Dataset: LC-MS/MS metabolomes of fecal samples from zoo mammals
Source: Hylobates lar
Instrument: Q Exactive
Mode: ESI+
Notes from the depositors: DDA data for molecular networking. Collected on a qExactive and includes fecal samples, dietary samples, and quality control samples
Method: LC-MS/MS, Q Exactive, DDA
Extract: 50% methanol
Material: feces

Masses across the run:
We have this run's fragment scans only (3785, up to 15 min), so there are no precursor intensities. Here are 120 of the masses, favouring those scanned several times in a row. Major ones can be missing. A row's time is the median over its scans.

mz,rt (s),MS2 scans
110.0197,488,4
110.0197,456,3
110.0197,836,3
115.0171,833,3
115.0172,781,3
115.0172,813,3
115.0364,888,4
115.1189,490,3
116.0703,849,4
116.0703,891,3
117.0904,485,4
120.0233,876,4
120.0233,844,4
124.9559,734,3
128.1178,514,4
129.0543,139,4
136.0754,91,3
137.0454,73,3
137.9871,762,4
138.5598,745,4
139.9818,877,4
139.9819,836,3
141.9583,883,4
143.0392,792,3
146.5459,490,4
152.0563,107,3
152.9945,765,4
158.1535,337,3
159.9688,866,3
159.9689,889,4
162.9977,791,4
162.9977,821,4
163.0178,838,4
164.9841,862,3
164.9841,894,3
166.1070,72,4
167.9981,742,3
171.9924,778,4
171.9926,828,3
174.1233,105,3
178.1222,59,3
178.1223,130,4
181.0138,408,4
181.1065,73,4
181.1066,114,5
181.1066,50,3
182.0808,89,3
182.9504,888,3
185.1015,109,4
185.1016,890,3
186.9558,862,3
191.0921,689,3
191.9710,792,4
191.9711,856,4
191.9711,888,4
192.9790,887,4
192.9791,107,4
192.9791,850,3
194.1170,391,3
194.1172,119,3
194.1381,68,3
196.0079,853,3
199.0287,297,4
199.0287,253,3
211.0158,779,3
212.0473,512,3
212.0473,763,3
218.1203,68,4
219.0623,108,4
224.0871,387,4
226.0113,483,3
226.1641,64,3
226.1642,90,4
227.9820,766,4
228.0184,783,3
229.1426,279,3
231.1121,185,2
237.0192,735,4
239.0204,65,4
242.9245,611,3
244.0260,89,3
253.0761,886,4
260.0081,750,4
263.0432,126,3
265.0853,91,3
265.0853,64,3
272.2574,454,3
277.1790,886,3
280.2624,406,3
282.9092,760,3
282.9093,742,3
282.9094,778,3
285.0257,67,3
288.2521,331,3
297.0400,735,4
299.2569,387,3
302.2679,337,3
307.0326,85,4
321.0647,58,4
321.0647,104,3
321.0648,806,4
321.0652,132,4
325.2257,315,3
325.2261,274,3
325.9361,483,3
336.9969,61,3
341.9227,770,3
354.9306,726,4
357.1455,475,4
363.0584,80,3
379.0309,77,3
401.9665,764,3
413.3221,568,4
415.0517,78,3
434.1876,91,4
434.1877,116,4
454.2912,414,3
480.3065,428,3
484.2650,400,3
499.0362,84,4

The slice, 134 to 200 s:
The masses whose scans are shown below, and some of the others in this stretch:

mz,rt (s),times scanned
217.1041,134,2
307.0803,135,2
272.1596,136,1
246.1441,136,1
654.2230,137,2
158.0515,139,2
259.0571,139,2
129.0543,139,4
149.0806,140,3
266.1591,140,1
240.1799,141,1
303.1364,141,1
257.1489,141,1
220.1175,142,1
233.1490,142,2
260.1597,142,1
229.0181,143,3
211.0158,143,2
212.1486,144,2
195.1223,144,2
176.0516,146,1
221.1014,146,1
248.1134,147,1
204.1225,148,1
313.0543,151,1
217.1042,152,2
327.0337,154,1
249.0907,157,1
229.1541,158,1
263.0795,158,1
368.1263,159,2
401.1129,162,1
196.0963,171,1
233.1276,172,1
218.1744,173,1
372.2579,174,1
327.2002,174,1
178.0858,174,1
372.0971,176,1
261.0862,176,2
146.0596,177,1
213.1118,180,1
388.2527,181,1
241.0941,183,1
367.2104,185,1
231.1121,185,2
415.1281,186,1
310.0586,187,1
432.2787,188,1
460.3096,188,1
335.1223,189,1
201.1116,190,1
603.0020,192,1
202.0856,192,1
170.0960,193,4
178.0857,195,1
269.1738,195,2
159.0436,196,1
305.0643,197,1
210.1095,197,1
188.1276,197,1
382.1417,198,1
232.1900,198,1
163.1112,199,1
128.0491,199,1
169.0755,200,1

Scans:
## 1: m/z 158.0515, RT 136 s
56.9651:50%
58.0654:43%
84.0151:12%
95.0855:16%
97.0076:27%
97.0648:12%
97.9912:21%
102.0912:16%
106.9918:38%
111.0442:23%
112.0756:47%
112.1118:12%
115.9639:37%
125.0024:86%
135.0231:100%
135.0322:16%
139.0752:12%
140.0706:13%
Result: Fragments with one fitting formula: 112.0756 C6H10NO+, 97.0648 C6H9O+.

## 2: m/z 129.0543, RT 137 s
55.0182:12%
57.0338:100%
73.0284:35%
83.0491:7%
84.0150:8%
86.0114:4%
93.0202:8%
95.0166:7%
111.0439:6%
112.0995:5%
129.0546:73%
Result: Ion formula C6H9O3+; adduct and structure open. Confidence 0.99.
Annotated peaks: 55.0182 = C3H3O+; 57.0338 = C3H5O+; 73.0284 = C3H5O2+; 83.0491 = C5H7O+; 111.0439 = C6H7O2+; 129.0546 = C6H9O3+ precursor

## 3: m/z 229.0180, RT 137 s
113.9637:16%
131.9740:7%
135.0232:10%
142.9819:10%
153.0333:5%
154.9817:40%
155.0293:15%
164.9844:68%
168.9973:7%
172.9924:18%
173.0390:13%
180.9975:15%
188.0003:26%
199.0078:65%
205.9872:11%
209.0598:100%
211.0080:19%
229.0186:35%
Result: Probably not a sample metabolite as such: iron adduct ion, FeC5H17O4S+. A better scan would help confirm this. Confidence 0.87.

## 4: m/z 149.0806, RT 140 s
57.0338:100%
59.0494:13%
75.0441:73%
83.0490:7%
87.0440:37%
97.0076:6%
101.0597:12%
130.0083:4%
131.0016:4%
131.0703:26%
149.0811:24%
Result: Ion formula C6H13O4+; adduct and structure open. Confidence 1.00.
Annotated peaks: 57.0338 = C3H5O+; 59.0494 = C3H7O+; 75.0441 = C3H7O2+; 83.0490 = C5H7O+; 87.0440 = C4H7O2+; 101.0597 = C5H9O2+; 131.0703 = C6H11O3+; 149.0811 = C6H13O4+ precursor

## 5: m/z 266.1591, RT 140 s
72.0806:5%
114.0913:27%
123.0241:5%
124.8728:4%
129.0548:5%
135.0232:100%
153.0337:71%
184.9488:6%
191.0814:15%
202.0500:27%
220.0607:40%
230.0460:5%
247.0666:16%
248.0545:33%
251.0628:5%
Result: Fragments with one fitting formula: 114.0913 C6H12NO+, 72.0806 C4H10N+.

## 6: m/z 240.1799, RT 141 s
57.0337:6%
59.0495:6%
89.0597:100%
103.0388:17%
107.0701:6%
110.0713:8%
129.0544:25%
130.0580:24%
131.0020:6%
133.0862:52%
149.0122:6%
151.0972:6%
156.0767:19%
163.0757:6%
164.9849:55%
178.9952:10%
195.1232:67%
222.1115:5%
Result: Likely formula C10H22O5 ([M+NH4]+, ion C10H26NO5+). Confidence 0.88. Class: Organooxygen compounds. A better scan would help confirm this.
Annotated peaks: 57.0337 = C3H5O+; 59.0495 = C3H7O+; 89.0597 = C4H9O2+; 103.0388 = C4H7O3+; 107.0701 = C4H11O3+; 129.0544 = C6H9O3+; 151.0972 = C6H15O4+; 195.1232 = C8H19O5+
Structure candidates for C10H22O5 [M+NH4]+, most likely first: 39% 3,6,9,12-Tetraoxatetradecan-1-ol, CCOCCOCCOCCOCCO; 61% something else

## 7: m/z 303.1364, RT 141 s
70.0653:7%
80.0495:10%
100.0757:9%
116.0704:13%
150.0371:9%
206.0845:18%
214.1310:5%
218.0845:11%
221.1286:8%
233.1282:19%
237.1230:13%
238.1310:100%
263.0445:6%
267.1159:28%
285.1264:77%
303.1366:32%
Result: Mass differences fit H2O to 285.1264, 2 H2O to 267.1159. Formula candidates: C13H23N2O4S+ 0.72. If right, neutral C13H22N2O4S, [M+H]+. Assuming C13H23N2O4S+: peaks explained: 285.1264 C13H21N2O3S+, 267.1159 C13H19N2O2S+, 237.1230 C12H17N2O3+, 233.1282 C13H17N2O2+, 221.1286 C12H17N2O2+, 218.0845 C9H16NO3S+, 206.0845 C8H16NO3S+, 150.0371 C8H8NS+, 116.0704 C5H10NO2+, 100.0757 C5H10NO+, 80.0495 C5H6N+, 70.0653 C4H8N+.

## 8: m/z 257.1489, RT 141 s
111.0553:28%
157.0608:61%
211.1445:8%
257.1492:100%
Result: Ion formula probably C12H21N2O4+. Confidence 0.79.
Annotated peaks: 111.0553 = C5H7N2O+; 157.0608 = C6H9N2O3+; 211.1445 = C11H19N2O2+; 257.1492 = C12H21N2O4+ precursor

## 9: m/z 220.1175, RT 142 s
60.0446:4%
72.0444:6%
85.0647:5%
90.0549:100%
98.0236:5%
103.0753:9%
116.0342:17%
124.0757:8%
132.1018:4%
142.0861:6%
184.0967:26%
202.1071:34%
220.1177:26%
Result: Level 2: pantothenic acid | C9H17NO5 | [M+H]+ | CC(C)(CO)C(O)C(=O)NCCC(=O)O. Compound class: Organic oxygen compounds > Organooxygen compounds.
Annotated peaks: 72.0444 = C3H6NO+; 85.0647 = C5H9O+; 90.0549 = C3H8NO2+; 98.0236 = C4H4NO2+; 103.0753 = C5H11O2+ from *C(O)C(C)(C)CO; 116.0342 = C4H6NO3+ from *C(=O)NCCC(=O)O; 124.0757 = C7H10NO+; 142.0861 = C7H12NO2+; 184.0967 = C9H14NO3+; 202.1071 = C9H16NO4+; 220.1177 = C9H18NO5+ precursor

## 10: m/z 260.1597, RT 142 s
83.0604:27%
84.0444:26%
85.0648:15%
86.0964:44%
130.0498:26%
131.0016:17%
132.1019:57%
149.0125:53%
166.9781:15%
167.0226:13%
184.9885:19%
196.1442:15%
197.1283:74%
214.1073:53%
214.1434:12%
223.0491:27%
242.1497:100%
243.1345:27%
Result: Likely formula C11H21N3O4 ([M+H]+, ion C11H22N3O4+). Confidence 0.97. Class: Carboxylic acids and derivatives.
Annotated peaks: 83.0604 = C4H7N2+; 84.0444 = C4H6NO+; 85.0648 = C5H9O+; 86.0964 = C5H12N+; 130.0498 = C5H8NO3+; 132.1019 = C6H14NO2+; 196.1442 = C10H18N3O+; 197.1283 = C10H17N2O2+; 214.1073 = C10H16NO4+; 242.1497 = C11H20N3O3+; 243.1345 = C11H19N2O4+

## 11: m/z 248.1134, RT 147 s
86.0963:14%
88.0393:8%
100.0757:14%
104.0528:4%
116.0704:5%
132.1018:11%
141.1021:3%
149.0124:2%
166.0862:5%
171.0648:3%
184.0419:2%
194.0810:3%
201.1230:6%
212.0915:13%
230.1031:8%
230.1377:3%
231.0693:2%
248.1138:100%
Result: Ion formula probably C11H14N5O2+.

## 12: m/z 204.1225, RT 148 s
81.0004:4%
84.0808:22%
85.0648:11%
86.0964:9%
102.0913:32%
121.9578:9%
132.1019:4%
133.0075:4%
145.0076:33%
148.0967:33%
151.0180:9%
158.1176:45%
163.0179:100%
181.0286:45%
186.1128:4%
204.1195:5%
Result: Ion formula C9H18NO4+; adduct and structure open. Much of the strong signal is not assigned to this ion.

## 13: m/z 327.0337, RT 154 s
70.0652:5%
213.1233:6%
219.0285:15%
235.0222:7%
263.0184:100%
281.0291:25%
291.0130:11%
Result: Mass differences fit 2 H2O to 291.0130, CH2O2 to 281.0291, CH2O2 + H2O to 263.0184. Fragments with one fitting formula: 70.0652 C4H8N+. Formula candidates: C10H13N2NaO7P+ 0.40.

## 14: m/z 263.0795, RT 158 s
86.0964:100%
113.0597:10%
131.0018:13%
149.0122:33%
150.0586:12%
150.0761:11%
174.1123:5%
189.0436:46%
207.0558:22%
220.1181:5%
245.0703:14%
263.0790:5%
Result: Mass differences fit H2O to 245.0703. Formula candidates: C8H15N4O4S+ 0.65. If right, neutral C8H14N4O4S, [M+H]+. Assuming C8H15N4O4S+: peaks explained: 245.0703 C8H13N4O3S+, 189.0436 C5H9N4O2S+, 150.0761 C5H12NO4+, 150.0586 C5H12NO2S+, 113.0597 C6H9O2+, 86.0964 C5H12N+.

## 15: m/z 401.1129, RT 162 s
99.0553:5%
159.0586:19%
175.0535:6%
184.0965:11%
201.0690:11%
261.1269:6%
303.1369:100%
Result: Tentatively S-acetylphosphopantotheine, CC(=O)SCCNC(=O)CCNC(=O)C(O)C(C)(C)COP(=O)(O)O (C13H25N2O8PS, [M+H]+). Confidence 0.65. Class: Carboxylic acids and derivatives.
Annotated peaks: 99.0553 = C4H7N2O+; 159.0586 = C6H11N2OS+; 175.0535 = C6H11N2O2S+; 184.0965 = C9H14NO3+; 201.0690 = C8H13N2O2S+; 261.1269 = C11H21N2O3S+; 303.1369 = C13H23N2O4S+
Structure candidates for C13H25N2O8PS [M+H]+, most likely first: 65% S-acetylphosphopantotheine, CC(=O)SCCNC(=O)CCNC(=O)C(O)C(C)(C)COP(=O)(O)O; 35% something else

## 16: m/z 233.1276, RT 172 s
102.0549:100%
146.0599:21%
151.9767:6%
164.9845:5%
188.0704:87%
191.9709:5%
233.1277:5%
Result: Likely 2-(dimethylamino)-3-(1H-indol-3-yl)propanoic acid, CN(C)C(Cc1c[nH]c2ccccc12)C(=O)O (C13H16N2O2, [M+H]+). Confidence 0.77. Class: Indoles and derivatives.
Annotated peaks: 102.0549 = C4H8NO2+ from *C(C(=O)O)N(C)C; 146.0599 = C9H8NO+; 188.0704 = C11H10NO2+; 233.1277 = C13H17N2O2+ precursor
Structure candidates for C13H16N2O2 [M+H]+, most likely first: 77% 2-(dimethylamino)-3-(1H-indol-3-yl)propanoic acid, CN(C)C(Cc1c[nH]c2ccccc12)C(=O)O; 23% something else

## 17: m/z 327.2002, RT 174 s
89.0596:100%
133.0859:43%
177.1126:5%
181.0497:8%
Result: Best structure, with high confidence: heptaethylene glycol, OCCOCCOCCOCCOCCOCCOCCO (C14H30O8, [M+H]+). Confidence 0.96. Class: Organooxygen compounds.
Annotated peaks: 89.0596 = C4H9O2+ from *CCOCCO; 133.0859 = C6H13O3+ from *CCOCCOCCO; 177.1126 = C8H17O4+ from *CCOCCOCCOCCO
Structure candidates for C14H30O8 [M+H]+, most likely first: 96% heptaethylene glycol, OCCOCCOCCOCCOCCOCCOCCO; 4% something else

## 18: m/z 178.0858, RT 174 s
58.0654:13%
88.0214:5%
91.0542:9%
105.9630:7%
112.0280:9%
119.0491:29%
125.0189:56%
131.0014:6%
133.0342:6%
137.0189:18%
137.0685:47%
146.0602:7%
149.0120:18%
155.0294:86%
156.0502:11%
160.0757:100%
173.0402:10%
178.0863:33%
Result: Likely formula C10H11NO2 ([M+H]+, ion C10H12NO2+).

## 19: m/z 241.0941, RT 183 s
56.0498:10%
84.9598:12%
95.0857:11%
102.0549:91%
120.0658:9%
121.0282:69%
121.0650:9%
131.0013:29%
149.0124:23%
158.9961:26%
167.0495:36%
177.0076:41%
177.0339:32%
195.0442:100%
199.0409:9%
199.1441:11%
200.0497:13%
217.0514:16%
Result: Fragments with one fitting formula: 121.0650 C8H9O+, 120.0658 C4H10NO3+, 102.0549 C4H8NO2+, 95.0857 C7H11+, 56.0498 C3H6N+.

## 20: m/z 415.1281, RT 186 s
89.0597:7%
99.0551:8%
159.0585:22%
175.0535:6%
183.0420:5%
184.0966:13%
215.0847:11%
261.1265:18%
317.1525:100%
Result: Likely CCC(=O)SCCNC(=O)CCNC(=O)C(O)C(C)(C)COP(=O)(O)O (C14H27N2O8PS, [M+H]+). Confidence 0.74. Class: Carboxylic acids and derivatives.
Annotated peaks: 89.0597 = C4H9O2+; 99.0551 = C4H7N2O+; 159.0585 = C6H11N2OS+; 183.0420 = C5H12O5P+ from *C(O)C(C)(C)COP(=O)(O)O; 184.0966 = C9H14NO3+; 215.0847 = C9H15N2O2S+; 261.1265 = C11H21N2O3S+; 317.1525 = C14H25N2O4S+ from *CC(C)(C)C(O)C(=O)NCCC(=O)NCCSC(=O)CC
Structure candidates for C14H27N2O8PS [M+H]+, most likely first: 74% CCC(=O)SCCNC(=O)CCNC(=O)C(O)C(C)(C)COP(=O)(O)O; 26% something else

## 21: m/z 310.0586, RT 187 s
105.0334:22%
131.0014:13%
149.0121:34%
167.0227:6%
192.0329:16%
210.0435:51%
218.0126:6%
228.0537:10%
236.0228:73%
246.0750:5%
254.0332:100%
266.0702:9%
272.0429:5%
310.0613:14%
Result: Reads as metal adduct ion. Confidence 0.58.

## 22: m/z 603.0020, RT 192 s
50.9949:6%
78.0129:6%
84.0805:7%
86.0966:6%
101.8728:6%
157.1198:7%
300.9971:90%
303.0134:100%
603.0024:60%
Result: Fragments with one fitting formula: 86.0966 C5H12N+, 84.0805 C5H10N+.

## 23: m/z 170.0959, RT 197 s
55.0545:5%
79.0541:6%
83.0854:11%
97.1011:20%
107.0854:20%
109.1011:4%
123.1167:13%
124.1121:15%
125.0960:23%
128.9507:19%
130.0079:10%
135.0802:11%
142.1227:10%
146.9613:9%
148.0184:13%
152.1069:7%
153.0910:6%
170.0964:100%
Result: Ion formula probably C12H12N+.

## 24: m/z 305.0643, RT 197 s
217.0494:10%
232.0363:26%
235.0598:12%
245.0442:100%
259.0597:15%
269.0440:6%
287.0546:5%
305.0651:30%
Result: Ion formula C15H13O7+; adduct and structure open. Confidence 0.99.
Annotated peaks: 217.0494 = C12H9O4+; 232.0363 = C12H8O5+•; 235.0598 = C12H11O5+; 245.0442 = C13H9O5+; 259.0597 = C14H11O5+; 269.0440 = C15H9O5+; 287.0546 = C15H11O6+; 305.0651 = C15H13O7+ precursor

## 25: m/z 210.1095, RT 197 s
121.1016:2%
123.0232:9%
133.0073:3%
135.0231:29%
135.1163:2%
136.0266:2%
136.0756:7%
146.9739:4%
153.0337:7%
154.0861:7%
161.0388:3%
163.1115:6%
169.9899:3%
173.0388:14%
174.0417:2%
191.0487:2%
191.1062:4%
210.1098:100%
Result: Ion formula C9H17NNaO3+; adduct and structure open. This ion alone may not settle the call.

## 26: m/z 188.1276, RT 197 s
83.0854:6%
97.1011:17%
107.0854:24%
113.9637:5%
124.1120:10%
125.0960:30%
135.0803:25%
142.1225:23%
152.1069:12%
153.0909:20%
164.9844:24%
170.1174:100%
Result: Tentatively 9-amino-9-oxononanoic acid, NC(=O)CCCCCCCC(=O)O (C9H17NO3, [M+H]+). Confidence 0.52. Class: Fatty Acyls.
Annotated peaks: 83.0854 = C6H11+; 97.1011 = C7H13+; 107.0854 = C8H11+; 124.1120 = C8H14N+; 125.0960 = C8H13O+; 135.0803 = C9H11O+; 142.1225 = C8H16NO+; 152.1069 = C9H14NO+; 153.0909 = C9H13O2+; 170.1174 = C9H16NO2+
Structure candidates for C9H17NO3 [M+H]+, most likely first: 52% 9-amino-9-oxononanoic acid, NC(=O)CCCCCCCC(=O)O; 7% 8-amino-7-oxononanoic acid, CC(N)C(=O)CCCCCC(=O)O; 5% 8-amino-2-methyl-8-oxooctanoic acid, CC(CCCCCC(N)=O)C(=O)O; 36% something else

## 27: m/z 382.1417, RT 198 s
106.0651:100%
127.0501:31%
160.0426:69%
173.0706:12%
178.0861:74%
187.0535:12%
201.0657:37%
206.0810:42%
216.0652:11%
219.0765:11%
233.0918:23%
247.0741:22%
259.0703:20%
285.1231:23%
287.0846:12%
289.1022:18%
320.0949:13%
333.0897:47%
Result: Likely formula C17H23N3O5S ([M+H]+, ion C17H24N3O5S+). Confidence 0.81. Class: Carboxylic acids and derivatives.
Annotated peaks: 106.0651 = C7H8N+; 127.0501 = C5H7N2O2+; 160.0426 = C6H10NO2S+; 173.0706 = C10H9N2O+; 178.0861 = C10H12NO2+; 201.0657 = C11H9N2O2+; 206.0810 = C11H12NO3+; 219.0765 = C11H11N2O3+; 233.0918 = C12H13N2O3+; 247.0741 = C9H15N2O4S+; 259.0703 = C13H11N2O4+; 285.1231 = C16H17N2O3+; 287.0846 = C15H15N2O2S+; 320.0949 = C16H18NO4S+; 333.0897 = C16H17N2O4S+
Structure candidates for C17H23N3O5S [M+H]+, most likely first: 14% COC(=O)C(NC(=O)C(N)c1ccccc1)C1NC(C(=O)O)C(C)(C)S1 (in silico); 86% something else

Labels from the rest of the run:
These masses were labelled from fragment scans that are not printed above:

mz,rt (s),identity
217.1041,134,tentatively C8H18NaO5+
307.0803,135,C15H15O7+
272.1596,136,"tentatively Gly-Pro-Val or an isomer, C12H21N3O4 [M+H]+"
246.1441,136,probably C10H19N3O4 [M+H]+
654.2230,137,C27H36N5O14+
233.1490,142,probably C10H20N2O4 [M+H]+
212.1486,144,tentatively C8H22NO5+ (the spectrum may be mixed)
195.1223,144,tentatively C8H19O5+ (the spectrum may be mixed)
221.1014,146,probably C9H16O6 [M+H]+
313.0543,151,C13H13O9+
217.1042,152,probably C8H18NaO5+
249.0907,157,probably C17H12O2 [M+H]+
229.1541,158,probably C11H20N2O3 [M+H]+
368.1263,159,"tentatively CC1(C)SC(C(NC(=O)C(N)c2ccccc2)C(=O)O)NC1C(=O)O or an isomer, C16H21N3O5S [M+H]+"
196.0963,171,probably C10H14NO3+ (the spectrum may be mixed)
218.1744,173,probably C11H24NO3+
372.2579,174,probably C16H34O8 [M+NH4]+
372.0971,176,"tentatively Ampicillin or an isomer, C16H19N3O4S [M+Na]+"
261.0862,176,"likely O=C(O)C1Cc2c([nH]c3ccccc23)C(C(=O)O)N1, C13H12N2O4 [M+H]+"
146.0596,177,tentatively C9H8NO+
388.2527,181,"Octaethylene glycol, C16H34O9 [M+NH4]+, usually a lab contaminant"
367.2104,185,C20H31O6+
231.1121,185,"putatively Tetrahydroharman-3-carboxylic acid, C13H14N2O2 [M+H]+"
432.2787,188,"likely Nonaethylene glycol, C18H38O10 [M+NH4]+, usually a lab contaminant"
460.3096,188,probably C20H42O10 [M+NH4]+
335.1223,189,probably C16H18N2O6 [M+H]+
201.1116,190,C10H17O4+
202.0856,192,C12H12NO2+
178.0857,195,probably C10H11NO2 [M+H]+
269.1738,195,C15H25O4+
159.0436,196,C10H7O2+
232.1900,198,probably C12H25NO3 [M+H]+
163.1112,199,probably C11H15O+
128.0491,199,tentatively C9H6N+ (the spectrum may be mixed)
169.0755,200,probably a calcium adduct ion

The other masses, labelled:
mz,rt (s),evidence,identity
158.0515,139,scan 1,no label
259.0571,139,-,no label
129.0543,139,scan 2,C6H9O3+
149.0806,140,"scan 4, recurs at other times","C6H13O4+ (perhaps background, or a peak's tail)"
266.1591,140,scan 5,no label
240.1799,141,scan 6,probably C10H22O5 [M+NH4]+
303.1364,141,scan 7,no label
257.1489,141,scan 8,tentatively C12H21N2O4+
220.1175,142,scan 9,"putatively pantothenic acid, C9H17NO5 [M+H]+"
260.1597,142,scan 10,probably C11H21N3O4 [M+H]+
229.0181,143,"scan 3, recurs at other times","probably an iron adduct ion (perhaps background, or a peak's tail)"
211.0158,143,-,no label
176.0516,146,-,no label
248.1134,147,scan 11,tentatively C11H14N5O2+
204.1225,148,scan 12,probably C9H18NO4+ (the spectrum may be mixed)
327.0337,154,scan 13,no label
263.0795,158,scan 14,no label
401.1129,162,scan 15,"tentatively S-acetylphosphopantotheine, C13H25N2O8PS [M+H]+"
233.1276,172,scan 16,"likely 2-(dimethylamino)-3-(1H-indol-3-yl)propanoic acid, C13H16N2O2 [M+H]+"
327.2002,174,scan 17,"heptaethylene glycol, C14H30O8 [M+H]+, usually a lab contaminant"
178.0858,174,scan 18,probably C10H11NO2 [M+H]+
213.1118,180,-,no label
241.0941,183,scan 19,no label
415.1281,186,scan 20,"likely CCC(=O)SCCNC(=O)CCNC(=O)C(O)C(C)(C)COP(=O)(O)O, C14H27N2O8PS [M+H]+"
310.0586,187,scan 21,probably a metal adduct ion
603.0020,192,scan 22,no label
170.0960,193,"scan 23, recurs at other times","tentatively C12H12N+ (perhaps background, or a peak's tail)"
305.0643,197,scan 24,C15H13O7+
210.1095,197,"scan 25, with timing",probably [M+Na]+ of the molecule that gives 188.1276 (tentatively 9-amino-9-oxononanoic acid)
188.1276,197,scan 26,"tentatively 9-amino-9-oxononanoic acid, C9H17NO3 [M+H]+"
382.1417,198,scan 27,probably C17H23N3O5S [M+H]+

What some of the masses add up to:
- At 197 s, 2 masses probably come from one molecule, tentatively 9-amino-9-oxononanoic acid (C9H17NO3): 188.1276 [M+H]+ and 210.1095 [M+Na]+.